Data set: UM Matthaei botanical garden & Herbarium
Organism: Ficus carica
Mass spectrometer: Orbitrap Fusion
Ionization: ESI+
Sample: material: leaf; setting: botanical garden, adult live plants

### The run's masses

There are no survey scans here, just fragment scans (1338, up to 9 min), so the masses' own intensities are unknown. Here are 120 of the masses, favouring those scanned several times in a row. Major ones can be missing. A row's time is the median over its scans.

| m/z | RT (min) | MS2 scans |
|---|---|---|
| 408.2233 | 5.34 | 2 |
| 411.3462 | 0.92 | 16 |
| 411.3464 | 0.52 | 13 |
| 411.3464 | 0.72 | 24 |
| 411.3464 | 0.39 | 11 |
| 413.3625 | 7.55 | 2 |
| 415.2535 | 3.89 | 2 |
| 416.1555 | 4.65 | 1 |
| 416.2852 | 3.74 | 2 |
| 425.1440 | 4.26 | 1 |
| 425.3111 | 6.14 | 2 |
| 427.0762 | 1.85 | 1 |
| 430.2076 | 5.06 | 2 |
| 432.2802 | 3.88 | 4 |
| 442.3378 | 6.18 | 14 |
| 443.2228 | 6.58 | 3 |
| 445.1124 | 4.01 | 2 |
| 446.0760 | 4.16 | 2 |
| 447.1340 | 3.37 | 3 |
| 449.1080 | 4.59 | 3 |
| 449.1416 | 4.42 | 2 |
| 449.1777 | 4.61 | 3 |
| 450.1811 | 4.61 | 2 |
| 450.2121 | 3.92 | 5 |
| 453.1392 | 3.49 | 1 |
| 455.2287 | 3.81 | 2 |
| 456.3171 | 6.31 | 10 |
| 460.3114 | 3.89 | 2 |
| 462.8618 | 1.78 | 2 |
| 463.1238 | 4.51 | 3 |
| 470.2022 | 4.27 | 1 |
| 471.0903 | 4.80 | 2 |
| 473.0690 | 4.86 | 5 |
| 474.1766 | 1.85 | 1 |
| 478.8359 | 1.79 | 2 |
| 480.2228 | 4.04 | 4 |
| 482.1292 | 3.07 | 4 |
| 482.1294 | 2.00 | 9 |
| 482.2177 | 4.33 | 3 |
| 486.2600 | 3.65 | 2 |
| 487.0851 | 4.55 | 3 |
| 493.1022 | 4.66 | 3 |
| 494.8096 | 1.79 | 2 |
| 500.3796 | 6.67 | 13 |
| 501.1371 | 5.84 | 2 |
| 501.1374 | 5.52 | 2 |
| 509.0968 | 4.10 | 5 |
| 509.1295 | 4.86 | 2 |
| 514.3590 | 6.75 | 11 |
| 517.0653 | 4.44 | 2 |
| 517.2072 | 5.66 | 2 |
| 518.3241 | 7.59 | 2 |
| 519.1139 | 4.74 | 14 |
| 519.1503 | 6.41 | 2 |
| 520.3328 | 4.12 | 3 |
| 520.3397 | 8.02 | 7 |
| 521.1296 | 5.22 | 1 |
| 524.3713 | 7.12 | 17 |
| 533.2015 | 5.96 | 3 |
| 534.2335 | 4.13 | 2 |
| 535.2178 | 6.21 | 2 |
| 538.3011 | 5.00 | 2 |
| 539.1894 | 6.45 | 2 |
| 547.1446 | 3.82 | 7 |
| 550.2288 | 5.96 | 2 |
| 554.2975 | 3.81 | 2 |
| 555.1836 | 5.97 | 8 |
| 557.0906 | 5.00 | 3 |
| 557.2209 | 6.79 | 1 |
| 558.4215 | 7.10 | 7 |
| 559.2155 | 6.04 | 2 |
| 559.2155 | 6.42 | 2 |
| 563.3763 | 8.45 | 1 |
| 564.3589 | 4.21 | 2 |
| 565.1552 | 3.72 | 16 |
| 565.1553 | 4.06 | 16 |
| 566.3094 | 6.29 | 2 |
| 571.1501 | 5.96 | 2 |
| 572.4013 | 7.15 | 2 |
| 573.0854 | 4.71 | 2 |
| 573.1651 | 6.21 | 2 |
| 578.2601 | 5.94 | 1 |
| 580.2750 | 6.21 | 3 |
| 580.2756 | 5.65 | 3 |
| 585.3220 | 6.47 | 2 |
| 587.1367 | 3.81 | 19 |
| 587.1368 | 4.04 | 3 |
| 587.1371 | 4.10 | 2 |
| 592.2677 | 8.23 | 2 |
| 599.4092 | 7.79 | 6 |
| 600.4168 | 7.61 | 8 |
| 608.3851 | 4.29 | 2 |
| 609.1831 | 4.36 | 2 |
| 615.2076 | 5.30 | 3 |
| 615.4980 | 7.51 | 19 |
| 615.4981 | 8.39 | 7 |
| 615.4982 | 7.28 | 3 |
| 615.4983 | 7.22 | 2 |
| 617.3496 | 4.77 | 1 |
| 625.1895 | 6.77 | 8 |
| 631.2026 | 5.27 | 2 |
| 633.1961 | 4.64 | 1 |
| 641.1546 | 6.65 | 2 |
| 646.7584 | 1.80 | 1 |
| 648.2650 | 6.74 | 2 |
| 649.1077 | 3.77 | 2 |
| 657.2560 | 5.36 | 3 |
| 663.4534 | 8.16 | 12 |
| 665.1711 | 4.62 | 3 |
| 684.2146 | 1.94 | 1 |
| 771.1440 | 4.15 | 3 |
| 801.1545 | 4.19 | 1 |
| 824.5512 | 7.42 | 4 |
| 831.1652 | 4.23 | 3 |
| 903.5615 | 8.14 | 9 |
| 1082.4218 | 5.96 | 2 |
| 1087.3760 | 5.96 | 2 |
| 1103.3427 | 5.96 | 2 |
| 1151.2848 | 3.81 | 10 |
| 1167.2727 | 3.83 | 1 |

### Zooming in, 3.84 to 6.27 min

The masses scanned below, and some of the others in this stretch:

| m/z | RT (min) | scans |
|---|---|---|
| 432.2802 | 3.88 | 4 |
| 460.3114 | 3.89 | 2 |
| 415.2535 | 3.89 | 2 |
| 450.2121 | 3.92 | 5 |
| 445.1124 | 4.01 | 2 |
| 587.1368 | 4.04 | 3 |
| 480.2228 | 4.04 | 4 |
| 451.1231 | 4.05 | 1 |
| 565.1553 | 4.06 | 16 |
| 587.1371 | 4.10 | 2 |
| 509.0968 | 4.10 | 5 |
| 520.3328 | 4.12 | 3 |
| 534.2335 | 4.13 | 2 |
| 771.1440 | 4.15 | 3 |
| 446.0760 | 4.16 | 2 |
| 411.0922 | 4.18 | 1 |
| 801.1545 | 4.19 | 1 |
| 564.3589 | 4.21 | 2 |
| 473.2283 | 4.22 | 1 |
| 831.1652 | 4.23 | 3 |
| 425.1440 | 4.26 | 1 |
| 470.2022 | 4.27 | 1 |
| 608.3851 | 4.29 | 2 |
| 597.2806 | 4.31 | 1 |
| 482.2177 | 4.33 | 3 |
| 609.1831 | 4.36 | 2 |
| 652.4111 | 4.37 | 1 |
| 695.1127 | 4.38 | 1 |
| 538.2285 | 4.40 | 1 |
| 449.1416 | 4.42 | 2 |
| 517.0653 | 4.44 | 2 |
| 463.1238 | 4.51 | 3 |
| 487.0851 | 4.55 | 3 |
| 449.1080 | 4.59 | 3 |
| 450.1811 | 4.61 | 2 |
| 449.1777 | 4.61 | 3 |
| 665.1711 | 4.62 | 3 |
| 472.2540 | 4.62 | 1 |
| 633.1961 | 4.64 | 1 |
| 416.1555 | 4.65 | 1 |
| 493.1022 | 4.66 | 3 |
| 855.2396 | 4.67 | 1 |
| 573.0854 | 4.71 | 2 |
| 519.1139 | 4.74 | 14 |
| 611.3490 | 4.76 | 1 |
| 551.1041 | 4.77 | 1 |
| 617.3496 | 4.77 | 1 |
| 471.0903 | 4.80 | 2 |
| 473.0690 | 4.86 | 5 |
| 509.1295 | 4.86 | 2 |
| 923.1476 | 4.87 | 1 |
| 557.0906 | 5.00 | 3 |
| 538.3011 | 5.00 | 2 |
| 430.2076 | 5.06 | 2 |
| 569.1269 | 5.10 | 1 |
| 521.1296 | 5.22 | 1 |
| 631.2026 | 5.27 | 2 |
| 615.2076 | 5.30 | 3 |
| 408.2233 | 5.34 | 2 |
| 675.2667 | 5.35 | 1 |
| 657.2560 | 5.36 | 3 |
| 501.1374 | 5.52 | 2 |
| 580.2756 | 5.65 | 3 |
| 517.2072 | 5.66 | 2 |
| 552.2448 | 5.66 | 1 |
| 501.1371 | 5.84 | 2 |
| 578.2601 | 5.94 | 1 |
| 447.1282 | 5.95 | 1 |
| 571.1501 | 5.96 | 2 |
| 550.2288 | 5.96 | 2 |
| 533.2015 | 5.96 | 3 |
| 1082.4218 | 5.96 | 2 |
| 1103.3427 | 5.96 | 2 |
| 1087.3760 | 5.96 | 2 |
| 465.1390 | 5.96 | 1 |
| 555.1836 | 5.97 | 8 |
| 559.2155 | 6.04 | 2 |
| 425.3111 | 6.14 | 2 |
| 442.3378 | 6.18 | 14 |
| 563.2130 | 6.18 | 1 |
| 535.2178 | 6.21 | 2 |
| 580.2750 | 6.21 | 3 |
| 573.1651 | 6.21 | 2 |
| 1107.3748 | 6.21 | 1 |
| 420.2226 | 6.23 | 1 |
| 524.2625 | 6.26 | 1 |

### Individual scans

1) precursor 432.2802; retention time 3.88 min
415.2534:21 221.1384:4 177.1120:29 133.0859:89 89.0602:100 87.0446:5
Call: [M+NH4]+ of C18H38O10, probably Nonaethylene glycol, OCCOCCOCCOCCOCCOCCOCCOCCOCCO. (p = 0.88). Class: Organooxygen compounds.
Fragment ions: m/z 221.1384 C10H21O5+ from *CCOCCOCCOCCOCCO; m/z 177.1120 C8H17O4+ from *CCOCCOCCOCCO; m/z 133.0859 C6H13O3+ from *CCOCCOCCO; m/z 89.0602 C4H9O2+ from *CCOCCO; m/z 87.0446 C4H7O2+
Possible structures for C18H38O10 [M+NH4]+ (probability): Nonaethylene glycol, OCCOCCOCCOCCOCCOCCOCCOCCOCCO, p=0.88; none of these, p=0.12

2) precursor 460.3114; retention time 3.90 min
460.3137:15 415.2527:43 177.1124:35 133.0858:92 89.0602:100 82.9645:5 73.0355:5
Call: [M+NH4]+ of C20H42O10; best candidate, uncertain: PEG-10EO, CCOCCOCCOCCOCCOCCOCCOCCOCCOCCO. (p = 0.53).
Fragment ions: m/z 460.3137 precursor; m/z 177.1124 C8H17O4+; m/z 133.0858 C6H13O3+; m/z 89.0602 C4H9O2+
Possible structures for C20H42O10 [M+NH4]+ (probability): PEG-10EO, CCOCCOCCOCCOCCOCCOCCOCCOCCOCCO, p=0.53; none of these, p=0.47

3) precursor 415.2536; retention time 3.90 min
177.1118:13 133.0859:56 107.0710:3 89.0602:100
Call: Appears at about the same time as scan 1, and together they fit one molecule, C18H38O10, as [M+NH4]+ there and [M+H]+ here. [M+H]+ of C18H38O10: Nonaethylene glycol, OCCOCCOCCOCCOCCOCCOCCOCCOCCO. (p = 0.92).
Fragment ions: m/z 177.1118 C8H17O4+ from *CCOCCOCCOCCO; m/z 133.0859 C6H13O3+ from *CCOCCOCCO; m/z 89.0602 C4H9O2+ from *CCOCCO
Possible structures for C18H38O10 [M+H]+ (probability): Nonaethylene glycol, OCCOCCOCCOCCOCCOCCOCCOCCOCCO, p=0.92; none of these, p=0.08

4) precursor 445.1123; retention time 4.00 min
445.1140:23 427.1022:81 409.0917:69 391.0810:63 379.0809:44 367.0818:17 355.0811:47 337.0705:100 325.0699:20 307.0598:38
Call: Ion formula C22H21O10+; adduct and structure open.

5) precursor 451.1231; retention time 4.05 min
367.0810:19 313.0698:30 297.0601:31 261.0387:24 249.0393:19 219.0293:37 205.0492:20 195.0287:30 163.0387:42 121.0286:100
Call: [M+H]+ of C21H22O11; best candidate, uncertain: 6C-glucosyl-2-hydroxynaringenin, O=C(CC(=O)c1c(O)cc(O)c(C2OC(CO)C(O)C(O)C2O)c1O)c1ccc(O)cc1. (p = 0.55).
Fragment ions: m/z 249.0393 C12H9O6+; m/z 219.0293 C11H7O5+; m/z 205.0492 C11H9O4+; m/z 195.0287 C9H7O5+; m/z 163.0387 C9H7O3+; m/z 121.0286 C7H5O2+
Possible structures for C21H22O11 [M+H]+ (probability): 6C-glucosyl-2-hydroxynaringenin, O=C(CC(=O)c1c(O)cc(O)c(C2OC(CO)C(O)C(O)C2O)c1O)c1ccc(O)cc1, p=0.55; O=C1CC(O)(c2ccc(O)cc2)Oc2c1c(O)cc(O)c2C1OC(CO)C(O)C(O)C1O, p=0.05; none of these, p=0.40

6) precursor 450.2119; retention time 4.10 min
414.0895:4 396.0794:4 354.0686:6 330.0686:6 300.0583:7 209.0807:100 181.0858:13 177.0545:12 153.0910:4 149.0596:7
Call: Ion C23H32NO8+, likely [M+NH4]+ of C23H28O8; structure open. (p = 0.96).
Fragment ions: m/z 209.0807 C11H13O4+; m/z 181.0858 C10H13O3+; m/z 177.0545 C10H9O3+; m/z 149.0596 C9H9O2+

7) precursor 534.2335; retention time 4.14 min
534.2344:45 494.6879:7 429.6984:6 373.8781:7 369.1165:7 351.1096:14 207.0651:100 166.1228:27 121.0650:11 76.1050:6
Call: Ion C27H36NO10+, likely [M+H]+ of C27H35NO10; structure open. (p = 0.94).
Fragment ions: m/z 534.2344 precursor; m/z 207.0651 C11H11O4+; m/z 166.1228 C10H16NO+; m/z 121.0650 C8H9O+
Possible structures for C27H35NO10 [M+H]+ (probability): COc1cc(C=CC(=O)OCC2OC(Oc3ccc(CCN(C)C)cc3)C(O)C(O)C2O)cc(OC)c1O (in silico), p=0.19; none of these, p=0.81

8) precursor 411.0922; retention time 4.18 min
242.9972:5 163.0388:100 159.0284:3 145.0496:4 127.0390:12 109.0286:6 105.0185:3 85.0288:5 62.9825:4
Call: Ion formula C18H19O11+; adduct and structure open. (p = 0.99).
Fragment ions: m/z 163.0388 C9H7O3+; m/z 127.0390 C6H7O3+; m/z 109.0286 C6H5O2+; m/z 85.0288 C4H5O2+

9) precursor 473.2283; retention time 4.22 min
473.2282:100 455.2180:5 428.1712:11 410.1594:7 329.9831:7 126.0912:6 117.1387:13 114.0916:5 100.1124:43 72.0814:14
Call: Ion formula probably C25H33N2O7+. (p = 0.76).
Fragment ions: m/z 473.2282 precursor; m/z 455.2180 C25H31N2O6+ (H2O lost); m/z 428.1712 C23H26NO7+ (C2H7N lost); m/z 126.0912 C7H12NO+; m/z 117.1387 C6H17N2+; m/z 114.0916 C6H12NO+; m/z 100.1124 C6H14N+; m/z 72.0814 C4H10N+
Possible structures for C25H32N2O7 [M+H]+ (probability): CCN(CC)CCOc1cc(C)c(C(=O)OC(C)C)c(-c2ccccc2[N+](=O)[O-])c1C(=O)OC, p=0.10; none of these, p=0.90

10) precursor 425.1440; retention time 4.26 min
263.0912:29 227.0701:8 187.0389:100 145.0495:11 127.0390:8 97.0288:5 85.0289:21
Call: Ion C20H25O10+, likely [M+H]+ of C20H24O10; structure open. (p = 0.99).
Fragment ions: m/z 263.0912 C14H15O5+; m/z 227.0701 C14H11O3+; m/z 187.0389 C11H7O3+; m/z 145.0495 C6H9O4+; m/z 127.0390 C6H7O3+; m/z 97.0288 C5H5O2+; m/z 85.0289 C4H5O2+
Possible structures for C20H24O10 [M+H]+ (probability): Apterin, CC(C)(OC1OC(CO)C(O)C(O)C1O)C1Oc2ccc3ccc(=O)oc3c2C1O, p=0.21; Smyrindioloside, CC(C)(OC1OC(CO)C(O)C(O)C1O)C1Oc2cc3oc(=O)ccc3cc2C1O, p=0.16; CC(C)(O)C1Oc2cc3oc(=O)ccc3cc2C1OC1OC(CO)C(O)C(O)C1O, p=0.15; CC(C)(O)C1Oc2ccc3ccc(=O)oc3c2C1OC1OC(CO)C(O)C(O)C1O (in silico), p=0.03; none of these, p=0.45

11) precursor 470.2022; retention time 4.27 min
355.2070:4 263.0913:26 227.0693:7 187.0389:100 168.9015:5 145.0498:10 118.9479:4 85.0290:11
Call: Ion formula probably C22H32NO10+. (p = 0.72).
Fragment ions: m/z 263.0913 C14H15O5+; m/z 187.0389 C11H7O3+; m/z 145.0498 C6H9O4+; m/z 85.0290 C4H5O2+

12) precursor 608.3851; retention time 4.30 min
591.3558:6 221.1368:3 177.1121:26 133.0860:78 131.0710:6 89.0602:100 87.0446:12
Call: [M+NH4]+ of C26H54O14. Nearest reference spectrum HO-PEG13-OH, OCCOCCOCCOCCOCCOCCOCCOCCOCCOCCOCCOCCOCCO; the fit is partial, so an isomer is as likely.
Fragment ions: m/z 177.1121 C8H17O4+; m/z 133.0860 C6H13O3+; m/z 89.0602 C4H9O2+; m/z 87.0446 C4H7O2+

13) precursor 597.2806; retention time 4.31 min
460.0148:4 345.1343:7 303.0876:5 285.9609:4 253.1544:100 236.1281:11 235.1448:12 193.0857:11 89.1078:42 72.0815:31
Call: Ion formula probably C32H41N2O9+. A better scan would help confirm this. (p = 0.73).
Fragment ions: m/z 345.1343 C19H21O6+; m/z 303.0876 C16H15O6+; m/z 253.1544 C13H21N2O3+; m/z 236.1281 C13H18NO3+; m/z 235.1448 C13H19N2O2+; m/z 193.0857 C11H13O3+; m/z 89.1078 C4H13N2+; m/z 72.0815 C4H10N+

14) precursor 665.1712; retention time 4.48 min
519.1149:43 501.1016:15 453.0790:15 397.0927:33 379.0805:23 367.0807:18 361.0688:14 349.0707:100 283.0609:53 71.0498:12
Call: Ion C30H33O17+, likely [M+H]+ of C30H32O17; structure open. (p = 0.97). Class: Flavonoids.
Fragment ions: m/z 519.1149 C24H23O13+; m/z 397.0927 C21H17O8+; m/z 349.0707 C20H13O6+; m/z 283.0609 C16H11O5+; m/z 71.0498 C4H7O+
Possible structures for C30H32O17 [M+H]+ (probability): CC1OC(OC2C(c3c(O)cc4oc(-c5ccc(O)cc5)cc(=O)c4c3O)OC(COC(=O)CC(=O)O)C(O)C2O)C(O)C(O)C1O (in silico), p=0.12; none of these, p=0.88

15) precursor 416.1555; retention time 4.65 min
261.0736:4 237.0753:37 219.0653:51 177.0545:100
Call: Ion C18H26NO10+, likely [M+NH4]+ of C18H22O10; structure open. (p = 0.99).
Fragment ions: m/z 219.0653 C12H11O4+; m/z 177.0545 C10H9O3+
Possible structures for C18H22O10 [M+NH4]+ (probability): Picraquassioside A, COc1c(CCC(=O)O)c(OC2OC(CO)C(O)C(O)C2O)cc2occc12, p=0.09; COc1cc2occc2c(OC2OC(CO)C(O)C(O)C2O)c1CCC(=O)O, p=0.05; none of these, p=0.86

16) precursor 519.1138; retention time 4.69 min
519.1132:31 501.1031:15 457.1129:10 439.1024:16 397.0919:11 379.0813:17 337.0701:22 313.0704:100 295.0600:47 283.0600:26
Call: Ion C24H23O13+, likely [M+H]+ of C24H22O13; structure open. (p = 0.99).
Fragment ions: m/z 519.1132 precursor; m/z 501.1031 C24H21O12+ (H2O lost); m/z 457.1129 C23H21O10+ (CH2O3 lost); m/z 439.1024 C23H19O9+ (CH4O4 lost); m/z 397.0919 C21H17O8+; m/z 379.0813 C21H15O7+; m/z 295.0600 C17H11O5+; m/z 283.0600 C16H11O5+

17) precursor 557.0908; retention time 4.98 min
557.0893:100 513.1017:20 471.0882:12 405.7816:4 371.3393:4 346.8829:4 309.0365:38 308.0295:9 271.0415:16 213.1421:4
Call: Ion formula C24H22NaO14+; adduct and structure open. A better scan would help confirm this.

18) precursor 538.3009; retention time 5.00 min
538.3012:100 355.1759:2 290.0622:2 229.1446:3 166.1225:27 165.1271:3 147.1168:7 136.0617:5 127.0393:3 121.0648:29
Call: Ion formula probably C28H44NO9+. (p = 0.88). Class: Prenol lipids. A better scan would help confirm this.
Fragment ions: m/z 538.3012 precursor; m/z 355.1759 C18H27O7+; m/z 229.1446 C12H21O4+; m/z 166.1225 C10H16NO+; m/z 165.1271 C11H17O+; m/z 147.1168 C11H15+; m/z 127.0393 C6H7O3+; m/z 121.0648 C8H9O+

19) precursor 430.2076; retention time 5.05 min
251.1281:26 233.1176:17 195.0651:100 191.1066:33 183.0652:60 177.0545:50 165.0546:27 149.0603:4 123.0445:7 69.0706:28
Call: Ion C20H32NO9+, likely [M+NH4]+ of C20H28O9; structure open. (p = 0.99). Class: Organooxygen compounds.
Fragment ions: m/z 251.1281 C14H19O4+; m/z 233.1176 C14H17O3+; m/z 195.0651 C10H11O4+; m/z 191.1066 C12H15O2+; m/z 183.0652 C9H11O4+; m/z 177.0545 C10H9O3+; m/z 165.0546 C9H9O3+; m/z 123.0445 C7H7O2+; m/z 69.0706 C5H9+

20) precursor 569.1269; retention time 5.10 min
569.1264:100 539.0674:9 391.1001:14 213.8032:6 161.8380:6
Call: Ion formula probably C26H26NaO13+.

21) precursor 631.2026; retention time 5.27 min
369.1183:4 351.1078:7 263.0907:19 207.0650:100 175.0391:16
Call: Ion C31H35O14+, likely [M+H]+ of C31H34O14; structure open. (p = 0.99).
Fragment ions: m/z 351.1078 C17H19O8+; m/z 207.0650 C11H11O4+; m/z 175.0391 C10H7O3+
Possible structures for C31H34O14 [M+H]+ (probability): Rutaretin 1'-(6''-sinapoylglucoside), COc1cc(C=CC(=O)OCC2OC(OC(C)(C)C3Cc4cc5ccc(=O)oc5c(O)c4O3)C(O)C(O)C2O)cc(OC)c1O, p=0.42; none of these, p=0.58

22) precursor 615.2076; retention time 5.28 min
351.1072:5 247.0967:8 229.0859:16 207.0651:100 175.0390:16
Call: Ion C31H35O13+, likely [M+H]+ of C31H34O13; structure open. (p = 0.90).
Fragment ions: m/z 247.0967 C14H15O4+; m/z 229.0859 C14H13O3+; m/z 207.0651 C11H11O4+; m/z 175.0390 C10H7O3+
Possible structures for C31H34O13 [M+H]+ (probability): COc1cc(C=CC(=O)OCC2OC(OC(C)(C)C3Cc4cc5ccc(=O)oc5cc4O3)C(O)C(O)C2O)cc(OC)c1O (in silico), p=0.14; none of these, p=0.86

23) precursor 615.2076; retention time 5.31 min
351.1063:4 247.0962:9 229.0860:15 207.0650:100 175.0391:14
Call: Ion C31H35O13+, likely [M+H]+ of C31H34O13; structure open. (p = 0.90).
Fragment ions: m/z 247.0962 C14H15O4+; m/z 229.0860 C14H13O3+; m/z 207.0650 C11H11O4+; m/z 175.0391 C10H7O3+
Possible structures for C31H34O13 [M+H]+ (probability): COc1cc(C=CC(=O)OCC2OC(OC(C)(C)C3Cc4cc5ccc(=O)oc5cc4O3)C(O)C(O)C2O)cc(OC)c1O (in silico), p=0.14; none of these, p=0.86

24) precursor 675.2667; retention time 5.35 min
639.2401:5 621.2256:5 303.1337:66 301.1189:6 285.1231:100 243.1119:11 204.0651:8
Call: Ion formula C35H39N4O10+; adduct and structure open. A better scan would help confirm this.

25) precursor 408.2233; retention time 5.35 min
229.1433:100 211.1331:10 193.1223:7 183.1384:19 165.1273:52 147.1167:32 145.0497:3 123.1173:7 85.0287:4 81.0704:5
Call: Ion C18H34NO9+, likely [M+NH4]+ of C18H30O9; structure open. (p = 0.99).
Fragment ions: m/z 229.1433 C12H21O4+; m/z 211.1331 C12H19O3+; m/z 193.1223 C12H17O2+; m/z 183.1384 C11H19O2+; m/z 165.1273 C11H17O+; m/z 147.1167 C11H15+; m/z 123.1173 C9H15+; m/z 85.0287 C4H5O2+; m/z 81.0704 C6H9+

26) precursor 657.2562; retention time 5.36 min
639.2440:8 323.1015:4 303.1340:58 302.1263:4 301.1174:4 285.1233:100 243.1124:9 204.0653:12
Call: Best formula C34H31F3N8O3 as [M+H]+; not identified further.
Fragment ions: m/z 639.2440 C34H30F3N8O2+ (H2O lost); m/z 303.1340 C9H16FN8O3+

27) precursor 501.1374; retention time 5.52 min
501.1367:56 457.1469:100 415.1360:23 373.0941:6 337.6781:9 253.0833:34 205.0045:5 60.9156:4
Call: Ion C23H26NaO11+, likely [M+Na]+ of C23H26O11; structure open. (p = 0.99).
Fragment ions: m/z 501.1367 precursor; m/z 457.1469 C22H26NaO9+ (CO2 lost); m/z 253.0833 C14H14NaO3+

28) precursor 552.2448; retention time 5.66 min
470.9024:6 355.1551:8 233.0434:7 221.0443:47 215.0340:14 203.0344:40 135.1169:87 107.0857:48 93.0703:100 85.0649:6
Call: Ion formula probably C27H38NO11+. (p = 0.72).
Fragment ions: m/z 355.1551 C21H23O5+; m/z 221.0443 C11H9O5+; m/z 215.0340 C12H7O4+; m/z 203.0344 C11H7O4+; m/z 135.1169 C10H15+; m/z 107.0857 C8H11+; m/z 93.0703 C7H9+; m/z 85.0649 C5H9O+
Possible structures for C27H34O11 [M+NH4]+ (probability): CC(=CCOc1c2ccoc2cc2oc(=O)ccc12)CCC(OC1OC(CO)C(O)C(O)C1O)C(C)(C)O, p=0.11; CC(=CCOc1c2ccoc2cc2oc(=O)ccc12)CCC(OCC1OC(O)C(O)C(O)C1O)C(C)(C)O, p=0.04; none of these, p=0.85

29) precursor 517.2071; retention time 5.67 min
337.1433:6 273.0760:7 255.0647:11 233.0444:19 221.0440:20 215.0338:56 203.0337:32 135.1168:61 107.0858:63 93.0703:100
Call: Ion formula probably C27H33O10+. (p = 0.88).
Fragment ions: m/z 337.1433 C21H21O4+; m/z 273.0760 C15H13O5+; m/z 233.0444 C12H9O5+; m/z 215.0338 C12H7O4+; m/z 203.0337 C11H7O4+; m/z 135.1168 C10H15+; m/z 107.0858 C8H11+; m/z 93.0703 C7H9+

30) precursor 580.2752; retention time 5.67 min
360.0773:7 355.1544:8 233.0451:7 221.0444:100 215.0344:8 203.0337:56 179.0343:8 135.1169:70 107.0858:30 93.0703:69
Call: Ion C29H42NO11+, likely [M+NH4]+ of C29H38O11; structure open. (p = 0.82).
Fragment ions: m/z 355.1544 C21H23O5+; m/z 233.0451 C12H9O5+; m/z 221.0444 C11H9O5+; m/z 215.0344 C12H7O4+; m/z 203.0337 C11H7O4+; m/z 179.0343 C9H7O4+; m/z 135.1169 C10H15+; m/z 107.0858 C8H11+; m/z 93.0703 C7H9+

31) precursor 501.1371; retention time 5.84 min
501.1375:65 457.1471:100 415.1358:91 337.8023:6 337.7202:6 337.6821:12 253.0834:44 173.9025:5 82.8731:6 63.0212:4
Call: Ion C23H26NaO11+, likely [M+Na]+ of C23H26O11; structure open. (p = 0.98).
Fragment ions: m/z 501.1375 precursor; m/z 457.1471 C22H26NaO9+ (CO2 lost); m/z 253.0834 C14H14NaO3+

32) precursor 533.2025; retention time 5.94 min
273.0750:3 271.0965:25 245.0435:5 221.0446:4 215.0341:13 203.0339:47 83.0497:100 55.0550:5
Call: Ion formula C27H33O11+; adduct and structure open. (p = 0.93).
Fragment ions: m/z 271.0965 C16H15O4+; m/z 221.0446 C11H9O5+; m/z 215.0341 C12H7O4+; m/z 203.0339 C11H7O4+; m/z 83.0497 C5H7O+; m/z 55.0550 C4H7+

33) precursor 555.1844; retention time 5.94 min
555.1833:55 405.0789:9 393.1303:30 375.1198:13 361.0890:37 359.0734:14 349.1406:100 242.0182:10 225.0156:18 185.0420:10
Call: Ion C27H32NaO11+, likely [M+Na]+ of C27H32O11; structure open.

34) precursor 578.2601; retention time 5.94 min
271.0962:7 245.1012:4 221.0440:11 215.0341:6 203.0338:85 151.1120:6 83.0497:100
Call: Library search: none. No confident formula. Small ions: 151.1120 C10H15O+, 83.0497 C5H7O+.

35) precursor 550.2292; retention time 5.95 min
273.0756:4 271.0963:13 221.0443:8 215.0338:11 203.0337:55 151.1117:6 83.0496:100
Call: Comes out with scan 33, and together they fit one molecule, C27H32O11, as [M+Na]+ there and [M+NH4]+ here. That would make the ion C27H36NO11+.
Fragment ions: m/z 271.0963 C16H15O4+; m/z 221.0443 C11H9O5+; m/z 215.0338 C12H7O4+; m/z 203.0337 C11H7O4+; m/z 151.1117 C10H15O+; m/z 83.0496 C5H7O+

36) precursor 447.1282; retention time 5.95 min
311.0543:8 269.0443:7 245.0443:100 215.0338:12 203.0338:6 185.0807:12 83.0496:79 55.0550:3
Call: Ion formula probably C22H23O10+. A better scan would help confirm this. (p = 0.80).
Fragment ions: m/z 269.0443 C15H9O5+; m/z 245.0443 C13H9O5+; m/z 215.0338 C12H7O4+; m/z 203.0338 C11H7O4+; m/z 185.0807 C9H13O4+; m/z 83.0496 C5H7O+

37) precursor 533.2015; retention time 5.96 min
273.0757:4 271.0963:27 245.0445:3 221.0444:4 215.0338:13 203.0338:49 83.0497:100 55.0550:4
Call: Appears at about the same time as scan 33, and together they fit one molecule, C27H32O11, as [M+Na]+ there and [M+H]+ here. That would make the ion C27H33O11+.
Fragment ions: m/z 271.0963 C16H15O4+; m/z 221.0444 C11H9O5+; m/z 215.0338 C12H7O4+; m/z 203.0338 C11H7O4+; m/z 83.0497 C5H7O+

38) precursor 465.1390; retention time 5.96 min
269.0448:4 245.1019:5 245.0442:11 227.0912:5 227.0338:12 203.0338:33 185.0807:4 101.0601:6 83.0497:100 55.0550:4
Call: Ion formula probably C22H25O11+. (p = 0.89).
Fragment ions: m/z 245.1019 C11H17O6+; m/z 245.0442 C13H9O5+; m/z 227.0912 C11H15O5+; m/z 227.0338 C13H7O4+; m/z 203.0338 C11H7O4+; m/z 185.0807 C9H13O4+; m/z 101.0601 C5H9O2+; m/z 83.0497 C5H7O+

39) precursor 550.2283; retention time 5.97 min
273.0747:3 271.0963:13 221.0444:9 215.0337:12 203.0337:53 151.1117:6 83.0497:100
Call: Comes out with scan 33, and the two masses fit one molecule, C27H32O11, as [M+Na]+ there and [M+NH4]+ here. That would make the ion C27H36NO11+.
Fragment ions: m/z 271.0963 C16H15O4+; m/z 221.0444 C11H9O5+; m/z 215.0337 C12H7O4+; m/z 203.0337 C11H7O4+; m/z 151.1117 C10H15O+; m/z 83.0497 C5H7O+

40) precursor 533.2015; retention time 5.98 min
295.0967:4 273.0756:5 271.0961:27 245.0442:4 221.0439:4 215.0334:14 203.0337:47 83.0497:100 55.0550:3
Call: Elutes with scan 33, and the two masses fit one molecule, C27H32O11, as [M+Na]+ there and [M+H]+ here. So this ion is probably C27H33O11+.
Fragment ions: m/z 273.0756 C15H13O5+; m/z 203.0337 C11H7O4+; m/z 83.0497 C5H7O+

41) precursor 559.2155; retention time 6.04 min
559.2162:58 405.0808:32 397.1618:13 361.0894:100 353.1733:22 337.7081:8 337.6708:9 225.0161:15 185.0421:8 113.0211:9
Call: Ion formula C27H36NaO11+; adduct and structure open. (p = 0.92).
Fragment ions: m/z 559.2162 precursor; m/z 405.0808 C17H18NaO10+; m/z 361.0894 C16H18NaO8+; m/z 353.1733 C20H26NaO4+; m/z 225.0161 C11H6NaO4+; m/z 185.0421 C6H10NaO5+; m/z 113.0211 C3H6NaO3+

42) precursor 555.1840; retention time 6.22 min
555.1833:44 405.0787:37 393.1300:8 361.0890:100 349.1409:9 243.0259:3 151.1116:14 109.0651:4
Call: Ion C27H32NaO11+, likely [M+Na]+ of C27H32O11; structure open.

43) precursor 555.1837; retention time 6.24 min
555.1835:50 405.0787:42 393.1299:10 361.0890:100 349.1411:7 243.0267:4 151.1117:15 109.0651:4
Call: Ion C27H32NaO11+, likely [M+Na]+ of C27H32O11; structure open.

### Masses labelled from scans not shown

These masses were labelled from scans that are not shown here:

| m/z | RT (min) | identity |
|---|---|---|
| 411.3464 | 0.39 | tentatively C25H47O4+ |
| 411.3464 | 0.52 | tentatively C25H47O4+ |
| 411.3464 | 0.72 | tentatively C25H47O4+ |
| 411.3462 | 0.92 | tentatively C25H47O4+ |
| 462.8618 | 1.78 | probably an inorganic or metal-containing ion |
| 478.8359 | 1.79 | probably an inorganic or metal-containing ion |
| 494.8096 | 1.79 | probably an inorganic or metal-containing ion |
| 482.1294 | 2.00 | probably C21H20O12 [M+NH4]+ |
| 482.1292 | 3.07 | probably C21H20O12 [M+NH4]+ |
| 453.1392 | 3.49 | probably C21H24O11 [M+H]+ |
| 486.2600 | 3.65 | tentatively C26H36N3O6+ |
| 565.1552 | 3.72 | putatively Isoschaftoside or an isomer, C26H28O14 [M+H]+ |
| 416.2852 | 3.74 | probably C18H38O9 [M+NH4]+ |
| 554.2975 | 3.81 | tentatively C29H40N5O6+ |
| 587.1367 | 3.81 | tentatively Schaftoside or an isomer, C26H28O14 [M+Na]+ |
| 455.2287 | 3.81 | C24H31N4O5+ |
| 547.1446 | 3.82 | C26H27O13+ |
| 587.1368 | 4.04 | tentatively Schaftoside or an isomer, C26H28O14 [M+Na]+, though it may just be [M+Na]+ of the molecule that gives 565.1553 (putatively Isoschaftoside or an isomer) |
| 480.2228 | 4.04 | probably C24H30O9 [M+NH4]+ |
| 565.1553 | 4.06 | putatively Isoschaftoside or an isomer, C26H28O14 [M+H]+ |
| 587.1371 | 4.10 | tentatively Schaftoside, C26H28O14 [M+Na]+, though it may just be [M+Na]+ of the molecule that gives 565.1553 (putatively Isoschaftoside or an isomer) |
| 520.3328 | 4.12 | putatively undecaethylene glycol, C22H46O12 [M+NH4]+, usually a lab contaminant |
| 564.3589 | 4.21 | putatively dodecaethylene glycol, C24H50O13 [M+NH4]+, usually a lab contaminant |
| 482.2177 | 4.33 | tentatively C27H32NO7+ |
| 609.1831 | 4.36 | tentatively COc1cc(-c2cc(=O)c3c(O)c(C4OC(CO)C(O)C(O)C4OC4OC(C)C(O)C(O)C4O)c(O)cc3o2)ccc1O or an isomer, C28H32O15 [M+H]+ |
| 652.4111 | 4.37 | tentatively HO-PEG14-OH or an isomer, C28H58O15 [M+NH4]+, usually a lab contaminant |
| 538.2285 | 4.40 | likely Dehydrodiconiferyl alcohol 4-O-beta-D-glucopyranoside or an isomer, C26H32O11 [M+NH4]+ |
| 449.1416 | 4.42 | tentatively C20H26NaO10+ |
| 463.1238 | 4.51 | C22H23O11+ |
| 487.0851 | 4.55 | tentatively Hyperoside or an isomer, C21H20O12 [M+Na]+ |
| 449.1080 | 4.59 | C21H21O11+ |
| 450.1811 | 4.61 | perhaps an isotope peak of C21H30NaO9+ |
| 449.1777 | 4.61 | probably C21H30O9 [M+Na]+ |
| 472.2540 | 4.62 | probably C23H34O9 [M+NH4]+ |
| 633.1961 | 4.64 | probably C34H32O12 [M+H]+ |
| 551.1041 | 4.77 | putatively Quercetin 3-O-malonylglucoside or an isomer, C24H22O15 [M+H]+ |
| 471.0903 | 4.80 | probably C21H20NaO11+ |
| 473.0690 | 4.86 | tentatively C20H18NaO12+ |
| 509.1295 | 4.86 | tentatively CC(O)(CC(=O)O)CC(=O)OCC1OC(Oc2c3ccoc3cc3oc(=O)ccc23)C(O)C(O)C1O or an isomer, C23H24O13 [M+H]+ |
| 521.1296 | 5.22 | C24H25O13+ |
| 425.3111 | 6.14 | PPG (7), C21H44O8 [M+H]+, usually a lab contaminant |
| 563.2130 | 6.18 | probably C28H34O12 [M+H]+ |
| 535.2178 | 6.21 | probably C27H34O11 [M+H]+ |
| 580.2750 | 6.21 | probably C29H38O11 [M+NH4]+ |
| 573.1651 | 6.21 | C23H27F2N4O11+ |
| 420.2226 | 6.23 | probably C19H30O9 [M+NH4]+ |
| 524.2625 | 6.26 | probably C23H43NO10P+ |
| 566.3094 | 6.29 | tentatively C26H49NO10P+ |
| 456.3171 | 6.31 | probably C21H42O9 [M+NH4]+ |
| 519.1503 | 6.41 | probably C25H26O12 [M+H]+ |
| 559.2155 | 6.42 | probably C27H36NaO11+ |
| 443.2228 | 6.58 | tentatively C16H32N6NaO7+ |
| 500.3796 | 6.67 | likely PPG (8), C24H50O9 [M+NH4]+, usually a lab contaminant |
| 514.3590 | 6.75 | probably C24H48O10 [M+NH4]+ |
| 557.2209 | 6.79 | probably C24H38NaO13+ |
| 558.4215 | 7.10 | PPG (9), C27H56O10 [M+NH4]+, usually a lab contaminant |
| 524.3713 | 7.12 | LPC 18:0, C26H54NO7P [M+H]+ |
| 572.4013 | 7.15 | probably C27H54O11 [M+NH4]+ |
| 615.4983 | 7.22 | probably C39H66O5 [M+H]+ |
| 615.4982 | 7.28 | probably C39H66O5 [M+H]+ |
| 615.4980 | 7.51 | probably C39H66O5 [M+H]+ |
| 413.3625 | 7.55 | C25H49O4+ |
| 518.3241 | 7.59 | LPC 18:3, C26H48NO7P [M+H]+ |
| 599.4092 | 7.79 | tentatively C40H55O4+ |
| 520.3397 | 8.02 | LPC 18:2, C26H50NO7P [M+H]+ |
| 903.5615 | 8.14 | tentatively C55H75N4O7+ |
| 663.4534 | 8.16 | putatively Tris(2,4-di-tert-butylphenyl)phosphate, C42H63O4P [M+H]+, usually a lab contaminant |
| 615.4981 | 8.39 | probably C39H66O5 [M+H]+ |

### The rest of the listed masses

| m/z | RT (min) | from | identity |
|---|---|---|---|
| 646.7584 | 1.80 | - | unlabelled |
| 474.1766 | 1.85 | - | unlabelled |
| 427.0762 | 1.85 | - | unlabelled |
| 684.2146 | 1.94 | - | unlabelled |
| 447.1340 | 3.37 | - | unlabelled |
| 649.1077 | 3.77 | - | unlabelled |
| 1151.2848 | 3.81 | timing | probably [2M+Na]+ of the molecule that gives 587.1367 (tentatively Schaftoside or an isomer) |
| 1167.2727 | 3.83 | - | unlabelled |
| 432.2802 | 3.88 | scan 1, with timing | probably [M+NH4]+ of the molecule that gives 415.2535 (Nonaethylene glycol), usually a lab contaminant |
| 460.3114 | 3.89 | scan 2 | tentatively PEG-10EO, C20H42O10 [M+NH4]+, usually a lab contaminant |
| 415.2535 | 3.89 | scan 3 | Nonaethylene glycol, C18H38O10 [M+H]+, usually a lab contaminant |
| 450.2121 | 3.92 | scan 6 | probably C23H28O8 [M+NH4]+ |
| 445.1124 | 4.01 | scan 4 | probably C22H21O10+ |
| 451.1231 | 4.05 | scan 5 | tentatively 6C-glucosyl-2-hydroxynaringenin, C21H22O11 [M+H]+ |
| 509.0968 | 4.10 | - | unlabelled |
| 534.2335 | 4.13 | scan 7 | probably C27H35NO10 [M+H]+ |
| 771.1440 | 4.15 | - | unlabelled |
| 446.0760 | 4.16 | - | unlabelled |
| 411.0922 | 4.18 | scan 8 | C18H19O11+ |
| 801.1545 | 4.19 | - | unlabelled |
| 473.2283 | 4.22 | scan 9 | tentatively C25H33N2O7+ |
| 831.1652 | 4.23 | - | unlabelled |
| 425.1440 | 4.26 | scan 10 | probably C20H24O10 [M+H]+ |
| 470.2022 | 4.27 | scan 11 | tentatively C22H32NO10+ |
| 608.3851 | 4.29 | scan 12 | tentatively HO-PEG13-OH or an isomer, C26H54O14 [M+NH4]+, usually a lab contaminant |
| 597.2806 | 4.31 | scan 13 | tentatively C32H41N2O9+ |
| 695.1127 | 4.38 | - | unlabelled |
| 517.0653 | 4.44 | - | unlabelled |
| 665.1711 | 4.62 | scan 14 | probably C30H32O17 [M+H]+ |
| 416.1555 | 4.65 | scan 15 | probably C18H22O10 [M+NH4]+ |
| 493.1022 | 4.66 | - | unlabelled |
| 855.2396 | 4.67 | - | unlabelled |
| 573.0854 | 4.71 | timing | probably [M+Na]+ of the molecule that gives 551.1041 (putatively Quercetin 3-O-malonylglucoside or an isomer) |
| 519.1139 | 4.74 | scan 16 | probably C24H22O13 [M+H]+ |
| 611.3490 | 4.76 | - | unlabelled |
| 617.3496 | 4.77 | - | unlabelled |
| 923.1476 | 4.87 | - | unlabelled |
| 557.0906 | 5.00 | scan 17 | probably C24H22NaO14+ |
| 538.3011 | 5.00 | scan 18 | tentatively C28H44NO9+ |
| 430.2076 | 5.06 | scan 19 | probably C20H28O9 [M+NH4]+ |
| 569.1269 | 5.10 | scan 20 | tentatively C26H26NaO13+ |
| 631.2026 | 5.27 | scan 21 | probably C31H34O14 [M+H]+ |
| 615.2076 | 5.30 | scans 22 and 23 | probably C31H34O13 [M+H]+ |
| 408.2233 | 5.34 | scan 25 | probably C18H30O9 [M+NH4]+ |
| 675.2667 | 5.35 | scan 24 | probably C35H39N4O10+ |
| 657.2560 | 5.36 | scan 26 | probably C34H31F3N8O3 [M+H]+ |
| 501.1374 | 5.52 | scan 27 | probably C23H26O11 [M+Na]+ |
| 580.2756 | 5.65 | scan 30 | probably C29H38O11 [M+NH4]+ |
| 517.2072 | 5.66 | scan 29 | tentatively C27H33O10+ |
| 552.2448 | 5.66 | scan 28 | tentatively C27H38NO11+ |
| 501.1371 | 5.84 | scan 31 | probably C23H26O11 [M+Na]+ |
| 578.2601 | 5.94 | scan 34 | unlabelled |
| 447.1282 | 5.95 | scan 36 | tentatively C22H23O10+ |
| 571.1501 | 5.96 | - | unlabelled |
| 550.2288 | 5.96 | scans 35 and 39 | probably C27H32O11 [M+NH4]+ |
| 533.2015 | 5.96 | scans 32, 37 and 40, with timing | probably [M+H]+ of the molecule that gives 550.2288 (C27H32O11) |
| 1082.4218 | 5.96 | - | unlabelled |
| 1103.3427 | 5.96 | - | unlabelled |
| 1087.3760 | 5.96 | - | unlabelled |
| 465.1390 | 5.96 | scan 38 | tentatively C22H25O11+ |
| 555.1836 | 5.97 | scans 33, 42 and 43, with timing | probably [M+Na]+ of the molecule that gives 550.2288 (C27H32O11) |
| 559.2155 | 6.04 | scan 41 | C27H36NaO11+ |
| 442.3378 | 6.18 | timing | probably [M+NH4]+ of the molecule that gives 425.3111 (PPG (7)), usually a lab contaminant |
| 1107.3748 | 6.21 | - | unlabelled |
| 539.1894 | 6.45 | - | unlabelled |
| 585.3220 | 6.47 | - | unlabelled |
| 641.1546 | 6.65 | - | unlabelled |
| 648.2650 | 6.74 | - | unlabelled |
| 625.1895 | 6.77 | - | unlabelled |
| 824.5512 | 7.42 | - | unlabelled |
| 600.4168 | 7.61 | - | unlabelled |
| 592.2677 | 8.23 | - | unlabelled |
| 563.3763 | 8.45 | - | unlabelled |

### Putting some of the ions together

- At 3.81 min, 2 masses probably come from one molecule, tentatively Schaftoside or an isomer (C26H28O14): 587.1367 [M+Na]+ and 1151.2848 [2M+Na]+.
- At 3.89 min, 2 masses probably come from one molecule, Nonaethylene glycol (C18H38O10), usually a lab contaminant: 415.2535 [M+H]+ and 432.2802 [M+NH4]+.
- At 4.77 min, 2 masses probably come from one molecule, putatively Quercetin 3-O-malonylglucoside or an isomer (C24H22O15): 551.1041 [M+H]+ and 573.0854 [M+Na]+.
- At 5.96 min, 3 masses probably come from one molecule, C27H32O11: 550.2288 [M+NH4]+, 533.2015 [M+H]+ and 555.1836 [M+Na]+.
- At 6.14 min, 2 masses probably come from one molecule, PPG (7) (C21H44O8), usually a lab contaminant: 425.3111 [M+H]+ and 442.3378 [M+NH4]+.